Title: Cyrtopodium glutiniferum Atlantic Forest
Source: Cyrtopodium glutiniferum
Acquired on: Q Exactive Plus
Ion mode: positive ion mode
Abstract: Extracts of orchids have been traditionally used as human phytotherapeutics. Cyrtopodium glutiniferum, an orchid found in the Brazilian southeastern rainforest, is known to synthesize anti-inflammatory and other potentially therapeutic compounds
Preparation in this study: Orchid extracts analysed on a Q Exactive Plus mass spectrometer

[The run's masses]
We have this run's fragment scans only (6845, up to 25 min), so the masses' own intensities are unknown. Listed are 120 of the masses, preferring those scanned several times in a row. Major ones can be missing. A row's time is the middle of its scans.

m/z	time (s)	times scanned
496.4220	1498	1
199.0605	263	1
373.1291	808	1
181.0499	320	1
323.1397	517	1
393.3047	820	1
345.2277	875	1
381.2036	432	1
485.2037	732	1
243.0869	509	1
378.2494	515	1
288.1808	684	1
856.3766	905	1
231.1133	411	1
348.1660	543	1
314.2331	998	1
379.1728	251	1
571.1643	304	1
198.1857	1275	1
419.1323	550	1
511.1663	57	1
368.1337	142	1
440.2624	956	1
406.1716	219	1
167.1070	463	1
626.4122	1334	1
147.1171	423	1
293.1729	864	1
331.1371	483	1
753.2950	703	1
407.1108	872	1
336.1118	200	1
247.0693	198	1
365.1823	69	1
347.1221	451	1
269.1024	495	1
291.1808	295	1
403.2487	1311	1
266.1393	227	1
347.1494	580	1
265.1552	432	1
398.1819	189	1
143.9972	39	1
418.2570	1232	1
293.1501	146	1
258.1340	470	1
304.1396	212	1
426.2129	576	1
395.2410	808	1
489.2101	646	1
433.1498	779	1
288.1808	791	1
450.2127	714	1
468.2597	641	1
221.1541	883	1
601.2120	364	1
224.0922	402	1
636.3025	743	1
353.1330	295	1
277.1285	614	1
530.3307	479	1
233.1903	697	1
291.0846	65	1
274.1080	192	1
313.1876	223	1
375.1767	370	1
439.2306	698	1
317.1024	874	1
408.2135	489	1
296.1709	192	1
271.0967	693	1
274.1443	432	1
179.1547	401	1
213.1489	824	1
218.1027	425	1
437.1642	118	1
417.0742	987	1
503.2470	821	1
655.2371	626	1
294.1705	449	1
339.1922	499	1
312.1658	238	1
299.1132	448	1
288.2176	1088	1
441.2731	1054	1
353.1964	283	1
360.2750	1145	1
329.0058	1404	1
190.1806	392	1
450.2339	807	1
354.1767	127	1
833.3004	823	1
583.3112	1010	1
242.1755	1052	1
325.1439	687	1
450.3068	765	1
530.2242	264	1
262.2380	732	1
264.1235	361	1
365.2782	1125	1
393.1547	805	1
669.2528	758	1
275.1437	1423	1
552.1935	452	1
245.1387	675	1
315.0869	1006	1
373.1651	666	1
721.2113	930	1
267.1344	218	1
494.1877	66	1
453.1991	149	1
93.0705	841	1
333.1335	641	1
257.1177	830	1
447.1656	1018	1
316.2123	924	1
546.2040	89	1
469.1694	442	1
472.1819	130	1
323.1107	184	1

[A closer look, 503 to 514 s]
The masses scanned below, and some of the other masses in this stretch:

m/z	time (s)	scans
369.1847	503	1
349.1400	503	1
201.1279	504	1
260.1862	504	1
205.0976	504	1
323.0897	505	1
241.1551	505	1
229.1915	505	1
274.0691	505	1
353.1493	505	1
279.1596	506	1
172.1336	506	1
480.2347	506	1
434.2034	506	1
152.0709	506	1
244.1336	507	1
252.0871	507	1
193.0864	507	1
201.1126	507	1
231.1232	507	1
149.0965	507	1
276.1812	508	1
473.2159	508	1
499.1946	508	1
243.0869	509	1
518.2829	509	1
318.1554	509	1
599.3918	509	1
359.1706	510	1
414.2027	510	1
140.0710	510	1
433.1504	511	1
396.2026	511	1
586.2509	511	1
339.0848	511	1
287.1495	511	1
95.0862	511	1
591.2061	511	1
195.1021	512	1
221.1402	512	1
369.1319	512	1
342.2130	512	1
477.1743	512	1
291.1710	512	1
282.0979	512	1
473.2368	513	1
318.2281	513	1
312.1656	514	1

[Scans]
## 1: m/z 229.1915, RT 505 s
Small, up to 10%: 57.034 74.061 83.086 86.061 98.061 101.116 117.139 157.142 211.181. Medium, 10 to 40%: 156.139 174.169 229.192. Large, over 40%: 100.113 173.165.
Likely N-[6-(propanoylamino)hexyl]propanamide, CCC(=O)NCCCCCCNC(=O)CC (C12H24N2O2, [M+H]+). Class: Carboxylic acids and derivatives.
Ranked candidates for C12H24N2O2 [M+H]+: N-[6-(propanoylamino)hexyl]propanamide, CCC(=O)NCCCCCCNC(=O)CC, p=0.73; not listed, p=0.27

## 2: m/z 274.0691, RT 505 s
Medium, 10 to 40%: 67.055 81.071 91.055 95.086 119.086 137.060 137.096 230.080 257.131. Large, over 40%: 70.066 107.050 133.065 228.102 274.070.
Ion C12H13NNaO5+, likely [M+Na]+ of C12H13NO5; structure open. This ion alone may not settle the call.

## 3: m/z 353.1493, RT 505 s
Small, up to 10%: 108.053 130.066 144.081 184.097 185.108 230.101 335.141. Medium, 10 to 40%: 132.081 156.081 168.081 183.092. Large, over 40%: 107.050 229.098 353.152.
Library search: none. Tentative formulas, best first: C20H21N2O4+, score 0.48. By mass alone: 156.081 C11H10N+, 132.081 C9H10N+, 107.050 C7H7O+.

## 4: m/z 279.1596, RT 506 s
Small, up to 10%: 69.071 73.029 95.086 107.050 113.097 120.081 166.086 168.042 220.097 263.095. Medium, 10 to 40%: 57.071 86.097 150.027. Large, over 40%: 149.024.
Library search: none. No confident formula. By mass alone: 95.086 C7H11+, 86.097 C5H12N+. Often a marker: 86.097 (leucine or isoleucine immonium); isomers are possible.

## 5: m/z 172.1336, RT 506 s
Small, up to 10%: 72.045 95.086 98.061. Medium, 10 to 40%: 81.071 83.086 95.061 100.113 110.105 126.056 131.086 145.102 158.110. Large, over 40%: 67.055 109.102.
Composition C9H18NO2+; not identified further.

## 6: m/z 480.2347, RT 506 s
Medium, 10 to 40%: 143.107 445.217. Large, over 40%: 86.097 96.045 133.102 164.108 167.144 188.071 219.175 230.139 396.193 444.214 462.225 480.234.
Ion C23H34N3O8+, likely [M+H]+ of C23H33N3O8; structure open. Class: Carboxylic acids and derivatives. This scan alone may not settle the call.
Ranked candidates for C23H33N3O8 [M+H]+: CC(C)CC(NCC(=O)C(O)C(O)C(O)CO)C(=O)NC(Cc1c[nH]c2ccccc12)C(=O)O (in silico), p=0.12; CCC(C)C(NCC(=O)C(O)C(O)C(O)CO)C(=O)NC(Cc1c[nH]c2ccccc12)C(=O)O (in silico), p=0.04; not listed, p=0.84

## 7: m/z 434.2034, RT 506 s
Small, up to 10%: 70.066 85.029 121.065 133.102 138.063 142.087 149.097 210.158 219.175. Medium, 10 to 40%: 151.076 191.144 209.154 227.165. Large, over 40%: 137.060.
Ion C19H32NO10+, likely [M+NH4]+ of C19H28O10; structure open.

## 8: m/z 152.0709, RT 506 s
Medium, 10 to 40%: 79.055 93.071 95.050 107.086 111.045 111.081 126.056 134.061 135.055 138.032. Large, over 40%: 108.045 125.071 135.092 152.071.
Composition C8H10NO2+; not identified further.

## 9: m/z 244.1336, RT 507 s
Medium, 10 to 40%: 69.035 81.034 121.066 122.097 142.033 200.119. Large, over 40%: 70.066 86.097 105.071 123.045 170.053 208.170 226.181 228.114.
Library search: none. No confident formula. By mass alone: 123.045 C7H7O2+, 122.097 C8H12N+, 105.071 C8H9+, 86.097 C5H12N+, 70.066 C4H8N+. Often a marker: 86.097 (leucine or isoleucine immonium), 70.066 (proline immonium); isomers are possible.

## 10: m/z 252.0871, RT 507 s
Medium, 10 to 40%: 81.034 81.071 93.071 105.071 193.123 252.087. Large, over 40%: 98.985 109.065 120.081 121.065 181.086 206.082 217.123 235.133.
Elutes with scan 2, and together they fit one molecule, C12H13NO5, as [M+Na]+ there and [M+H]+ here. That would make the ion C12H14NO5+.
Ranked candidates for C12H13NO5 [M+H]+: n-carboxyacetyl-d-phenylalanine, O=C(O)CC(=O)NC(Cc1ccccc1)C(=O)O, p=0.10; not listed, p=0.90

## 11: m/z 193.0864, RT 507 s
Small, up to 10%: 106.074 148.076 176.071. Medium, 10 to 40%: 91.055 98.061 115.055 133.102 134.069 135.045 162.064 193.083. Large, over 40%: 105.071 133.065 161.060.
Fragment formulas: 161.060 C10H9O2+, 133.065 C9H9O+, 105.071 C8H9+. Composition C11H13O3+; not identified further.

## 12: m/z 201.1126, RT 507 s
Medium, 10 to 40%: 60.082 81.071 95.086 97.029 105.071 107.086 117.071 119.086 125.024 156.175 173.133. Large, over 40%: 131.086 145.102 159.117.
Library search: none. No confident formula. By mass alone: 107.086 C8H11+, 97.029 C5H5O2+, 95.086 C7H11+, 81.071 C6H9+.

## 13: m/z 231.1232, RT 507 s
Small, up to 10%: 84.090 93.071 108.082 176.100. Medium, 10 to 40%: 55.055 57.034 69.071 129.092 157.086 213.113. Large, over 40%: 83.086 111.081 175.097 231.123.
Fragment formulas: 175.097 C8H15O4+, 111.081 C7H11O+, 83.086 C6H11+. Ion C11H19O5+, likely [M+H]+ of C11H18O5; structure open.
Ranked candidates for C11H18O5 [M+H]+: 8-(oxiran-2-ylmethoxy)-8-oxooctanoic acid, O=C(O)CCCCCCC(=O)OCC1CO1, p=0.29; not listed, p=0.71

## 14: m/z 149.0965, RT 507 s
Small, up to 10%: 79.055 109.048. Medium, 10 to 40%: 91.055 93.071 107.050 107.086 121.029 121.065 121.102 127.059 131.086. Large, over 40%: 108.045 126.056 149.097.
Composition C10H13O+; not identified further.

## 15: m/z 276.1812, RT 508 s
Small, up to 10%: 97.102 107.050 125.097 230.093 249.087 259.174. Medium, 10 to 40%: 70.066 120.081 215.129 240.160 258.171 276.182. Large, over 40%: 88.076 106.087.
Ion C13H26NO5+, likely [M+H]+ of C13H25NO5; structure open.
Ranked candidates for C13H25NO5 [M+H]+: O=C(O)CCCCCCCC(=O)OCCNCCO (in silico), p=0.19; O=C(O)CCCCCCCC(=O)N(CCO)CCO (in silico), p=0.05; not listed, p=0.76

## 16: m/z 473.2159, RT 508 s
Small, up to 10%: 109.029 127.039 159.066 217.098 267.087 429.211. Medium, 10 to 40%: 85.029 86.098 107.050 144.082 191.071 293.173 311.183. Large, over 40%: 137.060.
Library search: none. No confident formula. By mass alone: 144.082 C10H10N+, 127.039 C6H7O3+, 109.029 C6H5O2+, 107.050 C7H7O+, 85.029 C4H5O2+.

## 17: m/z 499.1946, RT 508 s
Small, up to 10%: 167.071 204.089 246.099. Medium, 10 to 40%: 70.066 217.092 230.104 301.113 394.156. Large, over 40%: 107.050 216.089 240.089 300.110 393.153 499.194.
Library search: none. No confident formula. By mass alone: 107.050 C7H7O+, 70.066 C4H8N+. Often a marker: 70.066 (proline immonium); isomers are possible.

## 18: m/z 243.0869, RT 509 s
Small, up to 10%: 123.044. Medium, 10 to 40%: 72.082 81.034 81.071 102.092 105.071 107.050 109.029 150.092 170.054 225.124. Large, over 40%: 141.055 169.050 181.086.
Assigned product ions: 181.086 C10H13O3+, 169.050 C8H9O4+, 141.055 C7H9O3+, 105.071 C8H9+. Ion C11H15O6+, likely [M+H]+ of C11H14O6; structure open.

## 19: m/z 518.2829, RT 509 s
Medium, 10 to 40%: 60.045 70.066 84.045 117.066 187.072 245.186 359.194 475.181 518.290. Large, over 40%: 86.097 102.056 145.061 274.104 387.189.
Fragment formulas: 387.189 C16H27N4O7+, 274.104 C10H16N3O6+, 145.061 C5H9N2O3+, 102.056 C4H8NO2+, 86.097 C5H12N+, 84.045 C4H6NO+. Ion C22H40N5O9+, likely [M+H]+ of C22H39N5O9; structure open.

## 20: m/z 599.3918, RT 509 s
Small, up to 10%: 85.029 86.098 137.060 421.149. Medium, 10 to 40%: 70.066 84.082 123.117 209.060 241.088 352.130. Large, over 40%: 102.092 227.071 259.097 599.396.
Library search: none. No confident formula. By mass alone: 123.117 C9H15+, 102.092 C5H12NO+, 85.029 C4H5O2+, 84.082 C5H10N+, 70.066 C4H8N+. Often a marker: 84.082 (lysine or pipecolate immonium), 70.066 (proline immonium); isomers are possible.

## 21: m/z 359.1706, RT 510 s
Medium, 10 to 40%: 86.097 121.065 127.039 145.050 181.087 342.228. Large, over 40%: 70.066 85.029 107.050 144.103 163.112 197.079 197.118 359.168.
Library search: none. No confident formula. Losses from the precursor: C6H10O5 to 197.118. By mass alone: 163.112 C11H15O+, 144.103 C7H14NO2+, 107.050 C7H7O+, 85.029 C4H5O2+, 70.066 C4H8N+. Often a marker: 70.066 (proline immonium); isomers are possible.

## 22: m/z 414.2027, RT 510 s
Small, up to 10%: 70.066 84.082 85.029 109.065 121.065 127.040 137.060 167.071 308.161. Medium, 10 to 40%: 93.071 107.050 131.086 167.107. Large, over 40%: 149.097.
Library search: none. Tentative formulas, best first: C22H28N3O5+, score 0.61. Top candidate: [M+H]+ of C22H27N3O5. By mass alone: 149.097 C10H13O+, 131.086 C10H11+, 107.050 C7H7O+, 93.071 C7H9+, 85.029 C4H5O2+.

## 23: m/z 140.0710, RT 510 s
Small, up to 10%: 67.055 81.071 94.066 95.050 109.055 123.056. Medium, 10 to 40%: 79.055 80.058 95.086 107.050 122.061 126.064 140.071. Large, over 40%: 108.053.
Composition C7H10NO2+; not identified further. Much of the strong signal is not assigned to this ion.

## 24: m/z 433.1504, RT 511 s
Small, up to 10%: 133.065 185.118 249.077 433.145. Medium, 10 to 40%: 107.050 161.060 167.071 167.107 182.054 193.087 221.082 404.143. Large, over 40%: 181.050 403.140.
Fragment formulas: 403.140 C21H23O8+, 181.050 C9H9O4+. Ion C22H25O9+, likely [M+H]+ of C22H24O9; structure open.
Ranked candidates for C22H24O9 [M+H]+: C=C(C(=O)c1cc(OC)c(O)c(OC)c1)C(CO)C(=O)c1cc(OC)c(O)c(OC)c1, p=0.18; COc1cc(C2OC(=O)C3C(c4cc(OC)c(O)c(OC)c4)OCC23)cc(OC)c1O (in silico), p=0.09; not listed, p=0.73

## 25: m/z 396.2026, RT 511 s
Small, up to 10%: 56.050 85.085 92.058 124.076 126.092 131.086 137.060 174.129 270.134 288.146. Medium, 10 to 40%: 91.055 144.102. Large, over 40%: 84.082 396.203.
Assigned ions: 91.055 C7H7+, 84.082 C5H10N+. Tentative composition C20H30NO7+.

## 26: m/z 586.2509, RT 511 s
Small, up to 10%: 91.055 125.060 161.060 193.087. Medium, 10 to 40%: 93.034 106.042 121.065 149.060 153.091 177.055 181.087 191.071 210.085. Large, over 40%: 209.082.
Assigned ions: 209.082 C11H13O4+, 177.055 C10H9O3+, 149.060 C9H9O2+, 121.065 C8H9O+. [M+NH4]+ of C27H36O13; a weak lead is Citrusin B, COc1cc(C(O)C(CO)Oc2c(OC)cc(C=CCO)cc2OC)ccc1OC1OC(CO)C(O)C(O)C1O or something close to it.
Ranked candidates for C27H36O13 [M+NH4]+: Citrusin B, COc1cc(C(O)C(CO)Oc2c(OC)cc(C=CCO)cc2OC)ccc1OC1OC(CO)C(O)C(O)C1O, p=0.30; Guaiacylglycerol beta-sinapyl ether 7-O-glucoside, COc1cc(C(OC2OC(CO)C(O)C(O)C2O)C(CO)Oc2c(OC)cc(C=CCO)cc2OC)ccc1O, p=0.11; COc1cc(C(O)C(CO)Oc2c(OC)cc(C=CCOC3OC(CO)C(O)C(O)C3O)cc2OC)ccc1O, p=0.03; not listed, p=0.56

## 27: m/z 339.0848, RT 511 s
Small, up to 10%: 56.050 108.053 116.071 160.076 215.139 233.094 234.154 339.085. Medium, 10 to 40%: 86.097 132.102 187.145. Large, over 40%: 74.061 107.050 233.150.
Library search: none. No confident formula. By mass alone: 132.102 C6H14NO2+, 107.050 C7H7O+, 86.097 C5H12N+, 74.061 C3H8NO+.

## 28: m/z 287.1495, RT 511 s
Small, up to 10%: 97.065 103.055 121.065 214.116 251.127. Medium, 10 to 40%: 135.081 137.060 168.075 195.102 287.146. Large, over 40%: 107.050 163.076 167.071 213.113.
Fragment formulas: 213.113 C11H17O4+, 167.071 C9H11O3+, 107.050 C7H7O+. Ion C14H23O6+, likely [M+H]+ of C14H22O6; structure open.
Ranked candidates for C14H22O6 [M+H]+: COc1cc(CCCO)cc(OC)c1OC(CO)CO, p=0.13; not listed, p=0.87

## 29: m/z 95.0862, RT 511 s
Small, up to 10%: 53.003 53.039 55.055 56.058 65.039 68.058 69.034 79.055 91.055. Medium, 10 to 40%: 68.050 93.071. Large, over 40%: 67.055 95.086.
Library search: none. No confident formula. Losses from the precursor: C2H4 to 67.055. By mass alone: 93.071 C7H9+, 67.055 C5H7+, 65.039 C5H5+.

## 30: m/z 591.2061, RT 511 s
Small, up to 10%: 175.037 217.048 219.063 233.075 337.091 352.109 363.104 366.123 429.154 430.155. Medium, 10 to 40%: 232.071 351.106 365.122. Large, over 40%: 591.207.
Elutes with scan 26, and the two masses fit one molecule, C27H36O13, as [M+NH4]+ there and [M+Na]+ here. [M+Na]+ of C27H36O13; a weak lead is Citrusin B, COc1cc(C(O)C(CO)Oc2c(OC)cc(C=CCO)cc2OC)ccc1OC1OC(CO)C(O)C(O)C1O or something close to it. Class: Lignan glycosides.

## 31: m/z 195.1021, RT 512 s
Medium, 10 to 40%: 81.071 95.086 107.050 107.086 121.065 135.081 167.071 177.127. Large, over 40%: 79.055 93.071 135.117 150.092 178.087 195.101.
Ion C11H15O3+, likely [M+H]+ of C11H14O3; structure open.

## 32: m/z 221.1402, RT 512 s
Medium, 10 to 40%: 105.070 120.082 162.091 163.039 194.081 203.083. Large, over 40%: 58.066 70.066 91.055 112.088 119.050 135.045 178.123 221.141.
Tentative composition C11H17N4O+.

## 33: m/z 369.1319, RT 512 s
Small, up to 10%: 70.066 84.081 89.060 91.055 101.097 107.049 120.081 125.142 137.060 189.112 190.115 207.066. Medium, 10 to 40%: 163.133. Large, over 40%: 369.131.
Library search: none. No confident formula. By mass alone: 163.133 C8H19O3+, 107.049 C7H7O+, 91.055 C7H7+, 89.060 C4H9O2+, 70.066 C4H8N+. Often a marker: 91.055 (benzyl or tropylium), 70.066 (proline immonium); isomers are possible.

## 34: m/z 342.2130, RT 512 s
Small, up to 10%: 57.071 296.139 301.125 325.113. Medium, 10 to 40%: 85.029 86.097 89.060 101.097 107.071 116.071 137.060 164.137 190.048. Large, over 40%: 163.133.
Peaks explained: 163.133 C8H19O3+, 107.071 C4H11O3+, 89.060 C4H9O2+. Likely CCCCOCCOCCOC1OC(CO)C(O)C(O)C1O or a close isomer (C14H28O8, [M+NH4]+). Class: Organooxygen compounds.

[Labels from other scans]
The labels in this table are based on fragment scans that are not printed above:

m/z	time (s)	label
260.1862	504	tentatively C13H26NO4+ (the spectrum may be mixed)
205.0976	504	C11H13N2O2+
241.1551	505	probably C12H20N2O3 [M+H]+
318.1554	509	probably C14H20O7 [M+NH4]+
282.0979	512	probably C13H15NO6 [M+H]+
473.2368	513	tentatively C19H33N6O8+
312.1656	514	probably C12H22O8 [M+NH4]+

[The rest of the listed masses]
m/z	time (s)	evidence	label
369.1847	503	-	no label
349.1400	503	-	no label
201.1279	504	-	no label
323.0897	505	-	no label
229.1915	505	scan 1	likely N-[6-(propanoylamino)hexyl]propanamide, C12H24N2O2 [M+H]+
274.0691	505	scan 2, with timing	probably [M+Na]+ of the molecule that gives 252.0871 (C12H13NO5)
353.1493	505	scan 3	no label
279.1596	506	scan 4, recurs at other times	no label (perhaps background, or a peak's tail)
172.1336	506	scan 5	C9H18NO2+
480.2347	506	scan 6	probably C23H33N3O8 [M+H]+
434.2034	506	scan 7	probably C19H28O10 [M+NH4]+
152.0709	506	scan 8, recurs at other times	C8H10NO2+ (perhaps background, or a peak's tail)
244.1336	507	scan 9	no label
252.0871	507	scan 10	probably C12H13NO5 [M+H]+
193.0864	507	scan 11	C11H13O3+
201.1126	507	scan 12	no label
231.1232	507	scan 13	probably C11H18O5 [M+H]+
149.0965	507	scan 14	probably C10H13O+
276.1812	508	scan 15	probably C13H25NO5 [M+H]+
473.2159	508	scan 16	no label
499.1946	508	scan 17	no label
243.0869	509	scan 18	probably C11H14O6 [M+H]+
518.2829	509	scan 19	probably C22H39N5O9 [M+H]+
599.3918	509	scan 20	no label
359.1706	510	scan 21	no label
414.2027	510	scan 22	no label
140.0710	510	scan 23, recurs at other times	probably C7H10NO2+ (the spectrum may be mixed) (perhaps background, or a peak's tail)
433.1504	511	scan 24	probably C22H24O9 [M+H]+
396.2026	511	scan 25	tentatively C20H30NO7+
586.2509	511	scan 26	tentatively Citrusin B or an isomer, C27H36O13 [M+NH4]+
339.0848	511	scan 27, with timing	probably [M+K]+ of the molecule that gives 318.1554 (C14H20O7)
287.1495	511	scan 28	probably C14H22O6 [M+H]+
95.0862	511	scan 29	no label
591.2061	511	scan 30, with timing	probably [M+Na]+ of the molecule that gives 586.2509 (tentatively Citrusin B or an isomer)
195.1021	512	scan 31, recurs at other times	probably C11H14O3 [M+H]+ (perhaps background, or a peak's tail)
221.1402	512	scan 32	tentatively C11H17N4O+
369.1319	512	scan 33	no label
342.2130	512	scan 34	likely CCCCOCCOCCOC1OC(CO)C(O)C(O)C1O or an isomer, C14H28O8 [M+NH4]+, usually a lab contaminant
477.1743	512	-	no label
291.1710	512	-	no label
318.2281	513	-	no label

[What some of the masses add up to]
- At 507 s, 2 masses probably come from one molecule, C12H13NO5: 252.0871 [M+H]+ and 274.0691 [M+Na]+.
- At 509 s, 2 masses probably come from one molecule, C14H20O7: 318.1554 [M+NH4]+ and 339.0848 [M+K]+.
- At 511 s, 2 masses probably come from one molecule, tentatively Citrusin B or an isomer (C27H36O13): 586.2509 [M+NH4]+ and 591.2061 [M+Na]+.